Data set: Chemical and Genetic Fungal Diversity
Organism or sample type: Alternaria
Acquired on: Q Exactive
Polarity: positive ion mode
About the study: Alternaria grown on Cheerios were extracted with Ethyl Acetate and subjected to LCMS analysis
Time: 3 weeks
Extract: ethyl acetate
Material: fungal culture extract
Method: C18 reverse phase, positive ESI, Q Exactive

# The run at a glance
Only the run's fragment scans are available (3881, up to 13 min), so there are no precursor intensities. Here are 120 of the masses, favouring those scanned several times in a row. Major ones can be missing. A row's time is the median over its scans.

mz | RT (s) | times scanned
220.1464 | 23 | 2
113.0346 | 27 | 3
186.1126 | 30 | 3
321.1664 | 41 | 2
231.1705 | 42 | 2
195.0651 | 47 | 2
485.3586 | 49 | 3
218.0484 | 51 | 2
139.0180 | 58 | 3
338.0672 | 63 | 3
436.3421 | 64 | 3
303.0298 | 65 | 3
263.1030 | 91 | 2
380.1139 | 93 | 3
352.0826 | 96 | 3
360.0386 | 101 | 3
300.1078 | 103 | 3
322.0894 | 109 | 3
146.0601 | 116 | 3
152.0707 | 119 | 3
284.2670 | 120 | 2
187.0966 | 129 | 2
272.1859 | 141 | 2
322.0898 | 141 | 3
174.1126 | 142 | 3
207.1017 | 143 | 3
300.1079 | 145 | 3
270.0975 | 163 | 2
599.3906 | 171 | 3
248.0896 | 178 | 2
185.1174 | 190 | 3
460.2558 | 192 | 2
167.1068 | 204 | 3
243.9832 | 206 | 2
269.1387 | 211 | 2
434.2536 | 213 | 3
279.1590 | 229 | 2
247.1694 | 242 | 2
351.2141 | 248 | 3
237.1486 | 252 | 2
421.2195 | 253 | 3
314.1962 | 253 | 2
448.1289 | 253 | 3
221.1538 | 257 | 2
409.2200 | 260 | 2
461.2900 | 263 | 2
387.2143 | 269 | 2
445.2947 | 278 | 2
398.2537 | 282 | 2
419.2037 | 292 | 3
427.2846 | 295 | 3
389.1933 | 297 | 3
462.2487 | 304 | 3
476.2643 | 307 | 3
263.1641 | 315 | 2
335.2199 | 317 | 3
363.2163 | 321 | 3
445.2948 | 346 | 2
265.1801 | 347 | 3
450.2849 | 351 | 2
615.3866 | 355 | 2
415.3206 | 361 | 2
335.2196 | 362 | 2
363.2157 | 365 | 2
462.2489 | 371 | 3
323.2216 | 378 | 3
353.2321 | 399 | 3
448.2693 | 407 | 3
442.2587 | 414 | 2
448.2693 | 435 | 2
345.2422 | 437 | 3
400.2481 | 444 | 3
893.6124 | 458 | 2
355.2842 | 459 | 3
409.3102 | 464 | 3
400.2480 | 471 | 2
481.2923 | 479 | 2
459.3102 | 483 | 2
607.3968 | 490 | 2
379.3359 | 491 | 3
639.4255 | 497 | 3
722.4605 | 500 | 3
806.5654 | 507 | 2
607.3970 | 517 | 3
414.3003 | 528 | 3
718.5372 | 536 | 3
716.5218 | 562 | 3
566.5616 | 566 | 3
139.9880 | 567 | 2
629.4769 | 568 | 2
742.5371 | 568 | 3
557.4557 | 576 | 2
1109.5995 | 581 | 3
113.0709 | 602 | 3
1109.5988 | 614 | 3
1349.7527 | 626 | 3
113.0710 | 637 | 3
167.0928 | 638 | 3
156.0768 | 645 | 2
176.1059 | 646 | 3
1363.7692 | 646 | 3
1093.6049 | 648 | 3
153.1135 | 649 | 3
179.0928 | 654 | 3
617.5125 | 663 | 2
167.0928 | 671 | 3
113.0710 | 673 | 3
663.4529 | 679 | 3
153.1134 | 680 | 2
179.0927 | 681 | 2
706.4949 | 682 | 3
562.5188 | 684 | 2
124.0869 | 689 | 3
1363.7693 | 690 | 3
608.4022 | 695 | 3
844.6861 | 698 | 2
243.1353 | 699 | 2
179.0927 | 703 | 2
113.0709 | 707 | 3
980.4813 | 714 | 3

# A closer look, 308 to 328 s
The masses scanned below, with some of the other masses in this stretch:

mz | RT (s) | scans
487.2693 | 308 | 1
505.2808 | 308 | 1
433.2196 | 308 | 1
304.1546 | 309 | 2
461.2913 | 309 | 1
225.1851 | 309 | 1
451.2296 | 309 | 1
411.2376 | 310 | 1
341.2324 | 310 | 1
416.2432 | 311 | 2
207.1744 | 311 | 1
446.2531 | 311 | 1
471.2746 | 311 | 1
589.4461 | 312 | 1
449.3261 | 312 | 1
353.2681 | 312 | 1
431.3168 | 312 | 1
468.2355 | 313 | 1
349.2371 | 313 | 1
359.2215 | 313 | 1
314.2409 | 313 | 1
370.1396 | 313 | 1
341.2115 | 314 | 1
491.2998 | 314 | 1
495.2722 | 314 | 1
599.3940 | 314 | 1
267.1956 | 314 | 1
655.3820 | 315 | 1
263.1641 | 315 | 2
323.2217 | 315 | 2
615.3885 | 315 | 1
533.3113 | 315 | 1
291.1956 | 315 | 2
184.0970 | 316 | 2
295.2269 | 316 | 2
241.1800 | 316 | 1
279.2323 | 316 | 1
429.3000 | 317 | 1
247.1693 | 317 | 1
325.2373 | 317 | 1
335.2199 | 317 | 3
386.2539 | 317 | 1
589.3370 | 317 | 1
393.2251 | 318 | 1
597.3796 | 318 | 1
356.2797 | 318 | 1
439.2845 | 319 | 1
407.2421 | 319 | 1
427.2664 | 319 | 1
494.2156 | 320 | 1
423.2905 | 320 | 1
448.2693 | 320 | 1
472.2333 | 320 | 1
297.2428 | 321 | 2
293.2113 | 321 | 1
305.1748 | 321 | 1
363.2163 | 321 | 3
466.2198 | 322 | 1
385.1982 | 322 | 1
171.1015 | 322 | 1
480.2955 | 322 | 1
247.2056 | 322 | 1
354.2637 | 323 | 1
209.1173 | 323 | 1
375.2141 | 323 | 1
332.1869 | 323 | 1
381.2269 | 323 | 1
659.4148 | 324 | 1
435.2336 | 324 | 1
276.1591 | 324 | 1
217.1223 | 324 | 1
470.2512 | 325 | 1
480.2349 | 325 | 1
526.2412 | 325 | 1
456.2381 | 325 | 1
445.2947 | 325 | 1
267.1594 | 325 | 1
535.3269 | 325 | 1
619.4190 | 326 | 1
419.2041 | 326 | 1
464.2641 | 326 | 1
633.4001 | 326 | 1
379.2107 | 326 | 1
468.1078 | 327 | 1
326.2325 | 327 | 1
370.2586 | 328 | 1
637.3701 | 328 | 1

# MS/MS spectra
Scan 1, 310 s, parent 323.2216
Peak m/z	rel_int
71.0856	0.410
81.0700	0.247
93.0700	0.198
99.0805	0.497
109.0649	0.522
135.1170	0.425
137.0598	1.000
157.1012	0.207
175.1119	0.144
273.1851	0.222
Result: Composition C19H31O4+; not identified further. (p = 0.99).
Peak formulas, by exact mass: 273.1851 C18H25O2+; 175.1119 C12H15O+; 157.1012 C12H13+; 137.0598 C8H9O2+; 135.1170 C10H15+; 109.0649 C7H9O+; 99.0805 C6H11O+; 93.0700 C7H9+; 81.0700 C6H9+; 71.0856 C5H11+

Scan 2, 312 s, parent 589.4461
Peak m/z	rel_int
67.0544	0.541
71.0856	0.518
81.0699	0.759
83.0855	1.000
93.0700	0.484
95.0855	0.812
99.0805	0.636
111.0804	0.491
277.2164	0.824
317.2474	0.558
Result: Composition C36H61O6+; not identified further. (p = 0.95).
Peak formulas, by exact mass: 317.2474 C21H33O2+; 277.2164 C18H29O2+; 111.0804 C7H11O+; 99.0805 C6H11O+; 95.0855 C7H11+; 93.0700 C7H9+; 83.0855 C6H11+; 81.0699 C6H9+; 71.0856 C5H11+; 67.0544 C5H7+

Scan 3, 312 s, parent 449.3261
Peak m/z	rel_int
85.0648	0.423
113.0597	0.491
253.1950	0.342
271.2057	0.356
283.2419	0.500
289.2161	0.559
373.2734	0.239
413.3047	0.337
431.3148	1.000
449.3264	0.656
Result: Composition C27H45O5+; not identified further. (p = 1.00).
Peak formulas, by exact mass: 449.3264 precursor; 431.3148 C27H43O4+ (H2O lost); 413.3047 C27H41O3+ (2 H2O lost); 373.2734 C24H37O3+ (C3H8O2 lost); 289.2161 C19H29O2+; 283.2419 C21H31+; 271.2057 C19H27O+; 113.0597 C6H9O2+; 85.0648 C5H9O+

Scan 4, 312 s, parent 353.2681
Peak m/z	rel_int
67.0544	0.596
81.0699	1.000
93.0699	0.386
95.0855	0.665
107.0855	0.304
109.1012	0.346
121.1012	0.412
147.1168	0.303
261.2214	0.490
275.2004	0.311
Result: [M+H]+ of MG 18:3, C21H36O4. (p = 0.92).
Peak formulas, by exact mass: 275.2004 C18H27O2+; 261.2214 C18H29O+ (C3H8O3 lost); 147.1168 C11H15+; 109.1012 C8H13+; 107.0855 C8H11+; 95.0855 C7H11+; 93.0699 C7H9+; 81.0699 C6H9+; 67.0544 C5H7+

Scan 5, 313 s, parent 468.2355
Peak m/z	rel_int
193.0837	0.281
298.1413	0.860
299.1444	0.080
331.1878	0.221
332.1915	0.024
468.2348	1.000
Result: Tentative composition C25H35NNaO6+. Another ion of the same compound would help confirm this. (p = 0.86).
Peak formulas, by exact mass: 468.2348 precursor; 331.1878 C18H28NaO4+; 298.1413 C16H21NNaO3+; 193.0837 C9H14NaO3+

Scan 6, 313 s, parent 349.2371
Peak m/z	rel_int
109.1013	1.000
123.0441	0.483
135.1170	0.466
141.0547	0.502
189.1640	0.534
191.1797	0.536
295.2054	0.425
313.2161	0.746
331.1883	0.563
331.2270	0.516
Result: Likely formula C21H32O4 ([M+H]+, ion C21H33O4+). (p = 0.93). Class: Prenol lipids.
Peak formulas, by exact mass: 331.2270 C21H31O3+ (H2O lost); 313.2161 C21H29O2+ (2 H2O lost); 295.2054 C21H27O+ (3 H2O lost); 191.1797 C14H23+; 189.1640 C14H21+; 141.0547 C7H9O3+; 135.1170 C10H15+; 123.0441 C7H7O2+; 109.1013 C8H13+

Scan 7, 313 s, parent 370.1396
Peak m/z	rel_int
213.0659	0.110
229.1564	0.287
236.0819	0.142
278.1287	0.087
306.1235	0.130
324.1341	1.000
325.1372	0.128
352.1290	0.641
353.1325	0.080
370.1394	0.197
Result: Likely formula C19H19N3O5 ([M+H]+, ion C19H20N3O5+). (p = 0.98).
Peak formulas, by exact mass: 370.1394 precursor; 352.1290 C19H18N3O4+ (H2O lost); 324.1341 C18H18N3O3+ (CH2O2 lost); 306.1235 C18H16N3O2+ (CH2O2 + H2O lost); 278.1287 C17H16N3O+ (C2H4O4 lost); 236.0819 C14H10N3O+; 213.0659 C12H9N2O2+

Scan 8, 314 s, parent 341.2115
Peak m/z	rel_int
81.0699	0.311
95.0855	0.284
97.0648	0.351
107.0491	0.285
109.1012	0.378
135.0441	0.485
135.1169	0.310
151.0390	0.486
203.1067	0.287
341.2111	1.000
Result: Composition C22H29O3+; not identified further. (p = 1.00).
Peak formulas, by exact mass: 341.2111 precursor; 203.1067 C13H15O2+; 151.0390 C8H7O3+; 135.1169 C10H15+; 135.0441 C8H7O2+; 109.1012 C8H13+; 107.0491 C7H7O+; 97.0648 C6H9O+; 95.0855 C7H11+; 81.0699 C6H9+

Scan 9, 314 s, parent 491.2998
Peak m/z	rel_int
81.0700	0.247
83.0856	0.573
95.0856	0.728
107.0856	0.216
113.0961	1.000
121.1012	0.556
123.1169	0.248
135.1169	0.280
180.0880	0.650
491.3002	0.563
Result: Composition C28H43O7+; not identified further. (p = 0.93).
Peak formulas, by exact mass: 491.3002 precursor; 135.1169 C10H15+; 123.1169 C9H15+; 113.0961 C7H13O+; 107.0856 C8H11+; 95.0856 C7H11+; 83.0856 C6H11+; 81.0700 C6H9+

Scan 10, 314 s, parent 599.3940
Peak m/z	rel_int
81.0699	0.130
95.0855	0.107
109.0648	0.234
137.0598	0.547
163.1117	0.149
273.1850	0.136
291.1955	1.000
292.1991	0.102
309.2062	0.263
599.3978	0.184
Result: Composition C36H55O7+; not identified further. (p = 0.99).
Peak formulas, by exact mass: 599.3978 precursor; 309.2062 C18H29O4+; 291.1955 C18H27O3+; 273.1850 C18H25O2+; 163.1117 C11H15O+; 137.0598 C8H9O2+; 109.0648 C7H9O+; 95.0855 C7H11+; 81.0699 C6H9+

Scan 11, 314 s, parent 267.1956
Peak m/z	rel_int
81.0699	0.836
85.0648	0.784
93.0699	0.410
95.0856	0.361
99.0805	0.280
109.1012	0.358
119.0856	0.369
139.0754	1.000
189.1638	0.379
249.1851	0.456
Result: Composition C16H27O3+; not identified further. (p = 1.00).
Peak formulas, by exact mass: 249.1851 C16H25O2+ (H2O lost); 189.1638 C14H21+ (C2H6O3 lost); 139.0754 C8H11O2+; 119.0856 C9H11+; 109.1012 C8H13+; 99.0805 C6H11O+; 95.0856 C7H11+; 93.0699 C7H9+; 85.0648 C5H9O+; 81.0699 C6H9+

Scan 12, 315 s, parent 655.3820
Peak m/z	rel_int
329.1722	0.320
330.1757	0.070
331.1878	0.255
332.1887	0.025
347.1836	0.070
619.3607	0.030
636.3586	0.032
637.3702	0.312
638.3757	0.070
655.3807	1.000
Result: Likely formula C36H56O9 ([M+Na]+, ion C36H56NaO9+). (p = 0.99).
Peak formulas, by exact mass: 655.3807 precursor; 637.3702 C36H54NaO8+ (H2O lost); 347.1836 C18H28NaO5+; 331.1878 C18H28NaO4+; 329.1722 C18H26NaO4+

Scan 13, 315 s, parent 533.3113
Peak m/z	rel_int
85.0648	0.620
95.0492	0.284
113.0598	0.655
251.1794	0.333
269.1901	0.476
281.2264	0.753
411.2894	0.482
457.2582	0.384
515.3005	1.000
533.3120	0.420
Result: Composition C30H45O8+; not identified further. (p = 0.99).
Peak formulas, by exact mass: 533.3120 precursor; 515.3005 C30H43O7+ (H2O lost); 457.2582 C27H37O6+ (C3H8O2 lost); 411.2894 C27H39O3+; 281.2264 C21H29+; 269.1901 C19H25O+; 251.1794 C19H23+; 113.0598 C6H9O2+; 95.0492 C6H7O+; 85.0648 C5H9O+

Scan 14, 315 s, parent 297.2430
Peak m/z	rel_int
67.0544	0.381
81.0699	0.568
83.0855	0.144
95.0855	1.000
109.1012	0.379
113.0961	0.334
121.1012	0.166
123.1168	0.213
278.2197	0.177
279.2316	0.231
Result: Tentatively the lipid FA 18:1;O2 (C18H34O4, [M+H-H2O]+). (p = 0.54).
Peak formulas, by exact mass: 279.2316 C18H31O2+ (H2O lost); 123.1168 C9H15+; 113.0961 C7H13O+; 109.1012 C8H13+; 95.0855 C7H11+; 83.0855 C6H11+; 81.0699 C6H9+; 67.0544 C5H7+

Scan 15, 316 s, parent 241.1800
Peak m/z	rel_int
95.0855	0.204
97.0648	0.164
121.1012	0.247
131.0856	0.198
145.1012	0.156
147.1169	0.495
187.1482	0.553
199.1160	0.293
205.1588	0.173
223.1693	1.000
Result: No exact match. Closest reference: FA 18:2;O ([M+H]+ 297.2424), shifted by -56.0626 (-C4H8). (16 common, 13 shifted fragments) Ion C14H25O3+, neutral C14H24O3. Treat the relationship as a lead only.
Peak formulas, by exact mass: 223.1693 C14H23O2+ (H2O lost); 205.1588 C14H21O+ (2 H2O lost); 187.1482 C14H19+ (3 H2O lost); 147.1169 C11H15+; 145.1012 C11H13+; 131.0856 C10H11+; 97.0648 C6H9O+; 95.0855 C7H11+

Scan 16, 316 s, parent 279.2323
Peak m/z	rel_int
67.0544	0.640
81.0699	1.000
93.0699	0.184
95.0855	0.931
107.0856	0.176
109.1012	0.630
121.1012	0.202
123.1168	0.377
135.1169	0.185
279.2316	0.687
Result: Composition C18H31O2+; not identified further. (p = 1.00). Class: Fatty Acyls.
Peak formulas, by exact mass: 279.2316 precursor; 135.1169 C10H15+; 123.1168 C9H15+; 109.1012 C8H13+; 107.0856 C8H11+; 95.0855 C7H11+; 93.0699 C7H9+; 81.0699 C6H9+; 67.0544 C5H7+

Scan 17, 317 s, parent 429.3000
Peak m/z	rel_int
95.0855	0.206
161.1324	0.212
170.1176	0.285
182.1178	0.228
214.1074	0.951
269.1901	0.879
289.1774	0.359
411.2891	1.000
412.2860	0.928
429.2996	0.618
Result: Likely formula C27H40O4 ([M+H]+, ion C27H41O4+). (p = 0.95). Class: Steroids and steroid derivatives.
Structure candidates for C27H40O4 [M+H]+, most likely first: CC1C2C(CC3C4CCC5=CC(=O)CCC5(C)C4CCC32C)OC12CCC(C)(CO)O2 (in silico) (0.06); CC1C2C(CC3C4CC=C5CC(=O)CCC5(C)C4CCC32C)OC12CCC(C)(O)CO2 (0.04); CC(CCC1OC2CC3C4CCC5=CC(=O)CCC5(C)C4CCC3(C)C2C1C)C(=O)O (0.04); other (0.86)
Peak formulas, by exact mass: 429.2996 precursor; 411.2891 C27H39O3+ (H2O lost); 269.1901 C19H25O+; 161.1324 C12H17+; 95.0855 C7H11+

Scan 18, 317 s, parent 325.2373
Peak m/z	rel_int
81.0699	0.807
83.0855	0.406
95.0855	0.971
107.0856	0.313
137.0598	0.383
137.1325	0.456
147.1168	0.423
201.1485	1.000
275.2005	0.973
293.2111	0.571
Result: Likely formula C19H32O4 ([M+H]+, ion C19H33O4+). (p = 0.82).
Peak formulas, by exact mass: 293.2111 C18H29O3+ (CH4O lost); 275.2005 C18H27O2+; 201.1485 C11H21O3+; 147.1168 C11H15+; 137.1325 C10H17+; 137.0598 C8H9O2+; 107.0856 C8H11+; 95.0855 C7H11+; 83.0855 C6H11+; 81.0699 C6H9+

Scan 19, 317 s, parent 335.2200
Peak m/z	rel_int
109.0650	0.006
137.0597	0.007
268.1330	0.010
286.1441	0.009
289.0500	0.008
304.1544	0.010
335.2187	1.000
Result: Tentative composition C18H32NaO4+. A better scan would help confirm this.

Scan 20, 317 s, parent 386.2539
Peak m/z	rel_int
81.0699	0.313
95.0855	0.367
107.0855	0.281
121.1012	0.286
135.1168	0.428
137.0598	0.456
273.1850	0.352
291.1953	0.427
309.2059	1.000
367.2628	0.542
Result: Likely formula C20H32O6 ([M+NH4]+, ion C20H36NO6+). (p = 0.96).
Peak formulas, by exact mass: 309.2059 C18H29O4+ (C2H7NO2 lost); 291.1953 C18H27O3+; 273.1850 C18H25O2+; 137.0598 C8H9O2+; 135.1168 C10H15+; 107.0855 C8H11+; 95.0855 C7H11+; 81.0699 C6H9+

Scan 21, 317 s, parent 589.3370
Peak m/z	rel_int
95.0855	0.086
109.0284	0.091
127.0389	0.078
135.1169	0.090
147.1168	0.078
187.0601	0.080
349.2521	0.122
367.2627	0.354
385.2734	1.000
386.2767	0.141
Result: Composition C33H49O9+; not identified further. (p = 0.96).
Peak formulas, by exact mass: 385.2734 C25H37O3+; 367.2627 C25H35O2+; 349.2521 C25H33O+; 187.0601 C8H11O5+; 147.1168 C11H15+; 135.1169 C10H15+; 127.0389 C6H7O3+; 109.0284 C6H5O2+; 95.0855 C7H11+

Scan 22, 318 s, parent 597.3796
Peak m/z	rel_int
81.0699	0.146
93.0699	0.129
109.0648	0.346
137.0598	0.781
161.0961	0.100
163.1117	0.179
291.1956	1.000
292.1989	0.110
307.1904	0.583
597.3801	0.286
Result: Tentative composition C36H53O7+. (p = 0.63).
Peak formulas, by exact mass: 597.3801 precursor; 307.1904 C18H27O4+; 291.1956 C18H27O3+; 163.1117 C11H15O+; 161.0961 C11H13O+; 137.0598 C8H9O2+; 109.0648 C7H9O+; 93.0699 C7H9+; 81.0699 C6H9+

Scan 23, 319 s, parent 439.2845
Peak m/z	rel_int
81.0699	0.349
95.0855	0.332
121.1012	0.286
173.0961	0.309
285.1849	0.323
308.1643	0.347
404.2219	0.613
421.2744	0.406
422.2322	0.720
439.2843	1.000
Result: Composition C28H39O4+; not identified further. (p = 0.93).
Peak formulas, by exact mass: 439.2843 precursor; 421.2744 C28H37O3+ (H2O lost); 285.1849 C19H25O2+; 173.0961 C12H13O+; 95.0855 C7H11+; 81.0699 C6H9+

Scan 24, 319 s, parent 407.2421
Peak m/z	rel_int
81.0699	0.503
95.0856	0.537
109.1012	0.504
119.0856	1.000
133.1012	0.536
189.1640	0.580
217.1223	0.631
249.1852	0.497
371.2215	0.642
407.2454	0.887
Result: Likely formula C23H34O6 ([M+H]+, ion C23H35O6+). (p = 0.83).
Peak formulas, by exact mass: 407.2454 precursor; 371.2215 C23H31O4+ (2 H2O lost); 249.1852 C16H25O2+; 217.1223 C14H17O2+; 189.1640 C14H21+; 119.0856 C9H11+; 109.1012 C8H13+; 95.0856 C7H11+; 81.0699 C6H9+

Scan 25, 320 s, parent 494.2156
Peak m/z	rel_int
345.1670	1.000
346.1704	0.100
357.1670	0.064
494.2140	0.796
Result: Tentative composition C26H33NNaO7+. Another ion of the same compound would help confirm this. (p = 0.80).
Peak formulas, by exact mass: 494.2140 precursor; 357.1670 C19H26NaO5+; 345.1670 C18H26NaO5+

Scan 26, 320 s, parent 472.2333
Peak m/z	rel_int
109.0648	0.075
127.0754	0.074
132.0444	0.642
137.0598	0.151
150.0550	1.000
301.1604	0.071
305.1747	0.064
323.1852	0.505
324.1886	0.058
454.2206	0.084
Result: Tentative composition C26H34NO7+. (p = 0.82).
Peak formulas, by exact mass: 323.1852 C18H27O5+; 305.1747 C18H25O4+; 150.0550 C8H8NO2+; 137.0598 C8H9O2+; 132.0444 C8H6NO+; 127.0754 C7H11O2+; 109.0648 C7H9O+

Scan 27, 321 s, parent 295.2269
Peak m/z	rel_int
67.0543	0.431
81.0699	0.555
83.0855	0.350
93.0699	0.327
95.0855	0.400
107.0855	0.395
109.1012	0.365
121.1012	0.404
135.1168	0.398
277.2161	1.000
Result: Composition C18H31O3+; not identified further. (p = 1.00).
Peak formulas, by exact mass: 277.2161 C18H29O2+ (H2O lost); 135.1168 C10H15+; 109.1012 C8H13+; 107.0855 C8H11+; 95.0855 C7H11+; 93.0699 C7H9+; 83.0855 C6H11+; 81.0699 C6H9+; 67.0543 C5H7+

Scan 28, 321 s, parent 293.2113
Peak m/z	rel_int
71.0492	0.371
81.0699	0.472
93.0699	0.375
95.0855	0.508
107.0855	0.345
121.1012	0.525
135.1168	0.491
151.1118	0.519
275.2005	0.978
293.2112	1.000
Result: Composition C18H29O3+; not identified further. (p = 1.00).
Peak formulas, by exact mass: 293.2112 precursor; 275.2005 C18H27O2+ (H2O lost); 151.1118 C10H15O+; 135.1168 C10H15+; 107.0855 C8H11+; 95.0855 C7H11+; 93.0699 C7H9+; 81.0699 C6H9+; 71.0492 C4H7O+

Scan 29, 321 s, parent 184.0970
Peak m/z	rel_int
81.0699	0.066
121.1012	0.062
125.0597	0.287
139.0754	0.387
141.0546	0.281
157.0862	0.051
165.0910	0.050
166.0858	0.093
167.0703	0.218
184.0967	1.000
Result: Composition C9H14NO3+; not identified further. (p = 1.00).
Peak formulas, by exact mass: 184.0967 precursor; 167.0703 C9H11O3+ (NH3 lost); 166.0858 C9H12NO2+ (H2O lost); 157.0862 C8H13O3+ (HCN lost); 141.0546 C7H9O3+ (C2H5N lost); 139.0754 C8H11O2+ (CH3NO lost); 125.0597 C7H9O2+ (C2H5NO lost); 81.0699 C6H9+

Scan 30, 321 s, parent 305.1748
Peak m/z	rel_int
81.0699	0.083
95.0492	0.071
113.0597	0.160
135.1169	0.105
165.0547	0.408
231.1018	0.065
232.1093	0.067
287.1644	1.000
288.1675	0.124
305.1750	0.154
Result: Composition C18H25O4+; not identified further. (p = 1.00).
Peak formulas, by exact mass: 305.1750 precursor; 287.1644 C18H23O3+ (H2O lost); 231.1018 C14H15O3+ (C4H10O lost); 165.0547 C9H9O3+; 135.1169 C10H15+; 113.0597 C6H9O2+; 95.0492 C6H7O+; 81.0699 C6H9+

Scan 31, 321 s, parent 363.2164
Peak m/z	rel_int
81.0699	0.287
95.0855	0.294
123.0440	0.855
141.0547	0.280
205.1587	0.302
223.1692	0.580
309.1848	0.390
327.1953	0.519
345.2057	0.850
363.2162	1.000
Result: Composition C21H31O5+; not identified further. (p = 1.00). Class: Prenol lipids.
Peak formulas, by exact mass: 363.2162 precursor; 345.2057 C21H29O4+ (H2O lost); 327.1953 C21H27O3+ (2 H2O lost); 309.1848 C21H25O2+ (3 H2O lost); 223.1692 C14H23O2+; 205.1587 C14H21O+; 141.0547 C7H9O3+; 123.0440 C7H7O2+; 95.0855 C7H11+; 81.0699 C6H9+

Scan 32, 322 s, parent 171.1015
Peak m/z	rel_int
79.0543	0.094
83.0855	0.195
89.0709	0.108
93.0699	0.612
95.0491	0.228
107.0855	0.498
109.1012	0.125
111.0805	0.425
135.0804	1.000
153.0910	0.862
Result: Level 3: related to the [M+H]+ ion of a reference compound, CC=CC(CC(=O)O)CC(=O)O, with +CH2 -O (-1.9793 Da). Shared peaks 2, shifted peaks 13. Likely C9H14O3, observed as [M+H]+. Treat the relationship as a lead only.
Peak formulas, by exact mass: 153.0910 C9H13O2+ (H2O lost); 135.0804 C9H11O+ (2 H2O lost); 111.0805 C7H11O+ (C2H4O2 lost); 107.0855 C8H11+ (CH2O2 + H2O lost); 95.0491 C6H7O+ (C3H8O2 lost); 93.0699 C7H9+ (C2H6O3 lost); 83.0855 C6H11+ (C3H4O3 lost); 79.0543 C6H7+ (C3H8O3 lost)

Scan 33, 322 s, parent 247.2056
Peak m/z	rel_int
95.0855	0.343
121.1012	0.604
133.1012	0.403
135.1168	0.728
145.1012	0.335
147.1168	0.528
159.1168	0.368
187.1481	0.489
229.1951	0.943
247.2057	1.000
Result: Composition C17H27O+; not identified further. (p = 1.00).
Peak formulas, by exact mass: 247.2057 precursor; 229.1951 C17H25+ (H2O lost); 187.1481 C14H19+ (C3H8O lost); 159.1168 C12H15+ (C5H12O lost); 147.1168 C11H15+; 145.1012 C11H13+; 135.1168 C10H15+; 95.0855 C7H11+

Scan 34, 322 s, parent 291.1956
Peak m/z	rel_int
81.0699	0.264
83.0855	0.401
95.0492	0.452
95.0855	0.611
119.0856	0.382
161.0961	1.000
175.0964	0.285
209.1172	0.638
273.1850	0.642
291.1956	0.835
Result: Composition C18H27O3+; not identified further. (p = 1.00).
Peak formulas, by exact mass: 291.1956 precursor; 273.1850 C18H25O2+ (H2O lost); 209.1172 C12H17O3+ (C6H10 lost); 161.0961 C11H13O+; 119.0856 C9H11+; 95.0855 C7H11+; 95.0492 C6H7O+; 83.0855 C6H11+; 81.0699 C6H9+

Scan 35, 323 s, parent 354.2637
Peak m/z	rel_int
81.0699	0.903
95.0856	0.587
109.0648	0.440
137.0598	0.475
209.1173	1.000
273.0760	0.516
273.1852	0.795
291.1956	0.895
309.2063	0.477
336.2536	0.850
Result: Composition C20H36NO4+; not identified further. (p = 0.99).
Peak formulas, by exact mass: 336.2536 C20H34NO3+ (H2O lost); 309.2063 C18H29O4+ (C2H7N lost); 291.1956 C18H27O3+; 273.1852 C18H25O2+; 209.1173 C12H17O3+; 137.0598 C8H9O2+; 109.0648 C7H9O+; 95.0856 C7H11+; 81.0699 C6H9+

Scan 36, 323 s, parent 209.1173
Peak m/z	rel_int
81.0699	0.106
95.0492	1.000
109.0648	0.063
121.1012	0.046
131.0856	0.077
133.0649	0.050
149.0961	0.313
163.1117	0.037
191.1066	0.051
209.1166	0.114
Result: Composition C12H17O3+; not identified further. (p = 1.00).
Peak formulas, by exact mass: 209.1166 precursor; 191.1066 C12H15O2+ (H2O lost); 149.0961 C10H13O+ (C2H4O2 lost); 133.0649 C9H9O+ (C3H8O2 lost); 131.0856 C10H11+ (C2H6O3 lost); 109.0648 C7H9O+; 95.0492 C6H7O+; 81.0699 C6H9+

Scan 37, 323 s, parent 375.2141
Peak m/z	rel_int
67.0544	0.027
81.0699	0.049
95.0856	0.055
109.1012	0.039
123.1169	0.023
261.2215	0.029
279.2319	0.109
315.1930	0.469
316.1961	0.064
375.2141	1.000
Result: Likely formula C20H32O5 ([M+Na]+, ion C20H32NaO5+). (p = 0.99).
Peak formulas, by exact mass: 375.2141 precursor; 315.1930 C18H28NaO3+ (C2H4O2 lost); 279.2319 C18H31O2+ (C2HNaO3 lost); 261.2215 C18H29O+; 123.1169 C9H15+; 109.1012 C8H13+; 95.0856 C7H11+; 81.0699 C6H9+; 67.0544 C5H7+

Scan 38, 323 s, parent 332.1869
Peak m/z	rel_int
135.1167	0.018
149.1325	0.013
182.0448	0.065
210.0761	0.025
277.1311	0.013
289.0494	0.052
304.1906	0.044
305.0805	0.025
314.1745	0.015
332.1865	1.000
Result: Composition C19H26NO4+; not identified further. (p = 0.93).
Peak formulas, by exact mass: 332.1865 precursor; 314.1745 C19H24NO3+ (H2O lost); 304.1906 C18H26NO3+ (CO lost); 277.1311 C15H19NO4+•; 210.0761 C10H12NO4+; 182.0448 C8H8NO4+; 149.1325 C11H17+; 135.1167 C10H15+

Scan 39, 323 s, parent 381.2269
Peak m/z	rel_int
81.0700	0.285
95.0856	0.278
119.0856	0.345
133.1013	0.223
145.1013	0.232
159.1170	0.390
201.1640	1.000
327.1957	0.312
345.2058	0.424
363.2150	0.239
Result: Composition C21H33O6+; not identified further. (p = 0.92).
Peak formulas, by exact mass: 345.2058 C21H29O4+ (2 H2O lost); 327.1957 C21H27O3+ (3 H2O lost); 201.1640 C15H21+; 159.1170 C12H15+; 145.1013 C11H13+; 119.0856 C9H11+; 95.0856 C7H11+; 81.0700 C6H9+

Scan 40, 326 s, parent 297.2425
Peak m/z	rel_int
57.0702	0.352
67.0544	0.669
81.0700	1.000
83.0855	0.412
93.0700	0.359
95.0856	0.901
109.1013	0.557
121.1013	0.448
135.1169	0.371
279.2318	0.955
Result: Composition C18H33O3+; not identified further. (p = 1.00).
Peak formulas, by exact mass: 279.2318 C18H31O2+ (H2O lost); 135.1169 C10H15+; 109.1013 C8H13+; 95.0856 C7H11+; 93.0700 C7H9+; 83.0855 C6H11+; 81.0700 C6H9+; 67.0544 C5H7+; 57.0702 C4H9+

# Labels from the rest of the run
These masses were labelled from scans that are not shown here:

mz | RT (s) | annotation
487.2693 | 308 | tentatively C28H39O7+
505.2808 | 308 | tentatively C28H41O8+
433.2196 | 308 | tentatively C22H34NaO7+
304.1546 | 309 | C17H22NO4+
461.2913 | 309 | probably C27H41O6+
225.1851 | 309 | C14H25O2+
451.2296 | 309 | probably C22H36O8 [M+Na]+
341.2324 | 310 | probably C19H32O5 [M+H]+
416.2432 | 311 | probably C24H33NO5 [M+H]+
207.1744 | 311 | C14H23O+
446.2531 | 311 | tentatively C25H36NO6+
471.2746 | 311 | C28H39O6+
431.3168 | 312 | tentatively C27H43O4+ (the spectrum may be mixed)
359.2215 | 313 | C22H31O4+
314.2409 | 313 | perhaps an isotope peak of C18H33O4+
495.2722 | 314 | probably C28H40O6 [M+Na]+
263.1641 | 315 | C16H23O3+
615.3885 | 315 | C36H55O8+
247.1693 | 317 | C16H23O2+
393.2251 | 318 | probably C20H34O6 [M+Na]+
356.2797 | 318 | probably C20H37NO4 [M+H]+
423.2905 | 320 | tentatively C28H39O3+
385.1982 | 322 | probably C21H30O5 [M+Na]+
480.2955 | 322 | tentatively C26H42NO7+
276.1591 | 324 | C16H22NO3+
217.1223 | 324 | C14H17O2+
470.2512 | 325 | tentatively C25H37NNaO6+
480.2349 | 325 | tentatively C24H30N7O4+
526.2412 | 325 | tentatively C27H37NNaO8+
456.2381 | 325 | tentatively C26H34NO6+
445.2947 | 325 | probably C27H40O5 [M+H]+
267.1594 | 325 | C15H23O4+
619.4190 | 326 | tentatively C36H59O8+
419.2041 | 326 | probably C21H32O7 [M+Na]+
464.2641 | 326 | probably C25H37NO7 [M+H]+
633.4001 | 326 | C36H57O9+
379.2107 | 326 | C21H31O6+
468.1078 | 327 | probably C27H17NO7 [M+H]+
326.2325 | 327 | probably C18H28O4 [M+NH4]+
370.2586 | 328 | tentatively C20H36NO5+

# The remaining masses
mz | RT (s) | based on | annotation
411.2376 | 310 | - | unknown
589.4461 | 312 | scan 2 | C36H61O6+
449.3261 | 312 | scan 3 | C27H45O5+
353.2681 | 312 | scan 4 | MG 18:3, C21H36O4 [M+H]+
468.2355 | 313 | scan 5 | tentatively C25H35NNaO6+
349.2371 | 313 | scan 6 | probably C21H32O4 [M+H]+
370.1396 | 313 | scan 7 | probably C19H19N3O5 [M+H]+
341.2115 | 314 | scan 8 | C22H29O3+
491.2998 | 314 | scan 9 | C28H43O7+
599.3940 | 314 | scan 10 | C36H55O7+
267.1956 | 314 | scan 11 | C16H27O3+
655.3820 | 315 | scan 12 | probably C36H56O9 [M+Na]+
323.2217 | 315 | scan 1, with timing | probably [M+H-H2O]+ of the molecule that gives 341.2324 (C19H32O5)
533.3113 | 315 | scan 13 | C30H45O8+
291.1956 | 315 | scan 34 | C18H27O3+
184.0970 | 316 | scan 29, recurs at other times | C9H14NO3+ (perhaps background, or a peak's tail)
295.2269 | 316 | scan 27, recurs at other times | C18H31O3+ (perhaps background, or a peak's tail)
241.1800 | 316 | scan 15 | probably C14H24O3 [M+H]+
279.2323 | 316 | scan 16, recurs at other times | C18H31O2+ (perhaps background, or a peak's tail)
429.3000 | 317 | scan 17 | probably C27H40O4 [M+H]+
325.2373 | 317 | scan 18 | probably C19H32O4 [M+H]+
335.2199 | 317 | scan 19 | tentatively C18H32NaO4+
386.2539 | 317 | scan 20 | probably C20H32O6 [M+NH4]+
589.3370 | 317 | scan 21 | C33H49O9+
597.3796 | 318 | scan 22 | tentatively C36H53O7+
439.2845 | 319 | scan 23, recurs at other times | C28H39O4+ (perhaps background, or a peak's tail)
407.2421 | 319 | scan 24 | probably C23H34O6 [M+H]+
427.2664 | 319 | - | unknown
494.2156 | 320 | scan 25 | tentatively C26H33NNaO7+
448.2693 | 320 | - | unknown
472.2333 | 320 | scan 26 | tentatively C26H34NO7+
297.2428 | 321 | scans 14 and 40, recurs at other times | tentatively FA 18:1;O2, C18H34O4 [M+H-H2O]+ (perhaps background, or a peak's tail)
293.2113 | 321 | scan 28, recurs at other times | C18H29O3+ (perhaps background, or a peak's tail)
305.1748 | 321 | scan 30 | C18H25O4+
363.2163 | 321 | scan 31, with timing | probably [M+H]+ of the molecule that gives 385.1982 (C21H30O5)
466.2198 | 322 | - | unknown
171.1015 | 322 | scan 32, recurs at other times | probably C9H14O3 [M+H]+ (perhaps background, or a peak's tail)
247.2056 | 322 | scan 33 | C17H27O+
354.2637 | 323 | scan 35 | C20H36NO4+
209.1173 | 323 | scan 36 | C12H17O3+
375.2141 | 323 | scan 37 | probably C20H32O5 [M+Na]+
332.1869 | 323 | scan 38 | C19H26NO4+
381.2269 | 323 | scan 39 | C21H33O6+
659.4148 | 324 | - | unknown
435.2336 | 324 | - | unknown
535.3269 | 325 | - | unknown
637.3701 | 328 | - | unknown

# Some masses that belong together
- At 310 s, 2 masses probably come from one molecule, C19H32O5: 341.2324 [M+H]+ and 323.2217 [M+H-H2O]+.
- At 322 s, 2 masses probably come from one molecule, C21H30O5: 385.1982 [M+Na]+ and 363.2163 [M+H]+.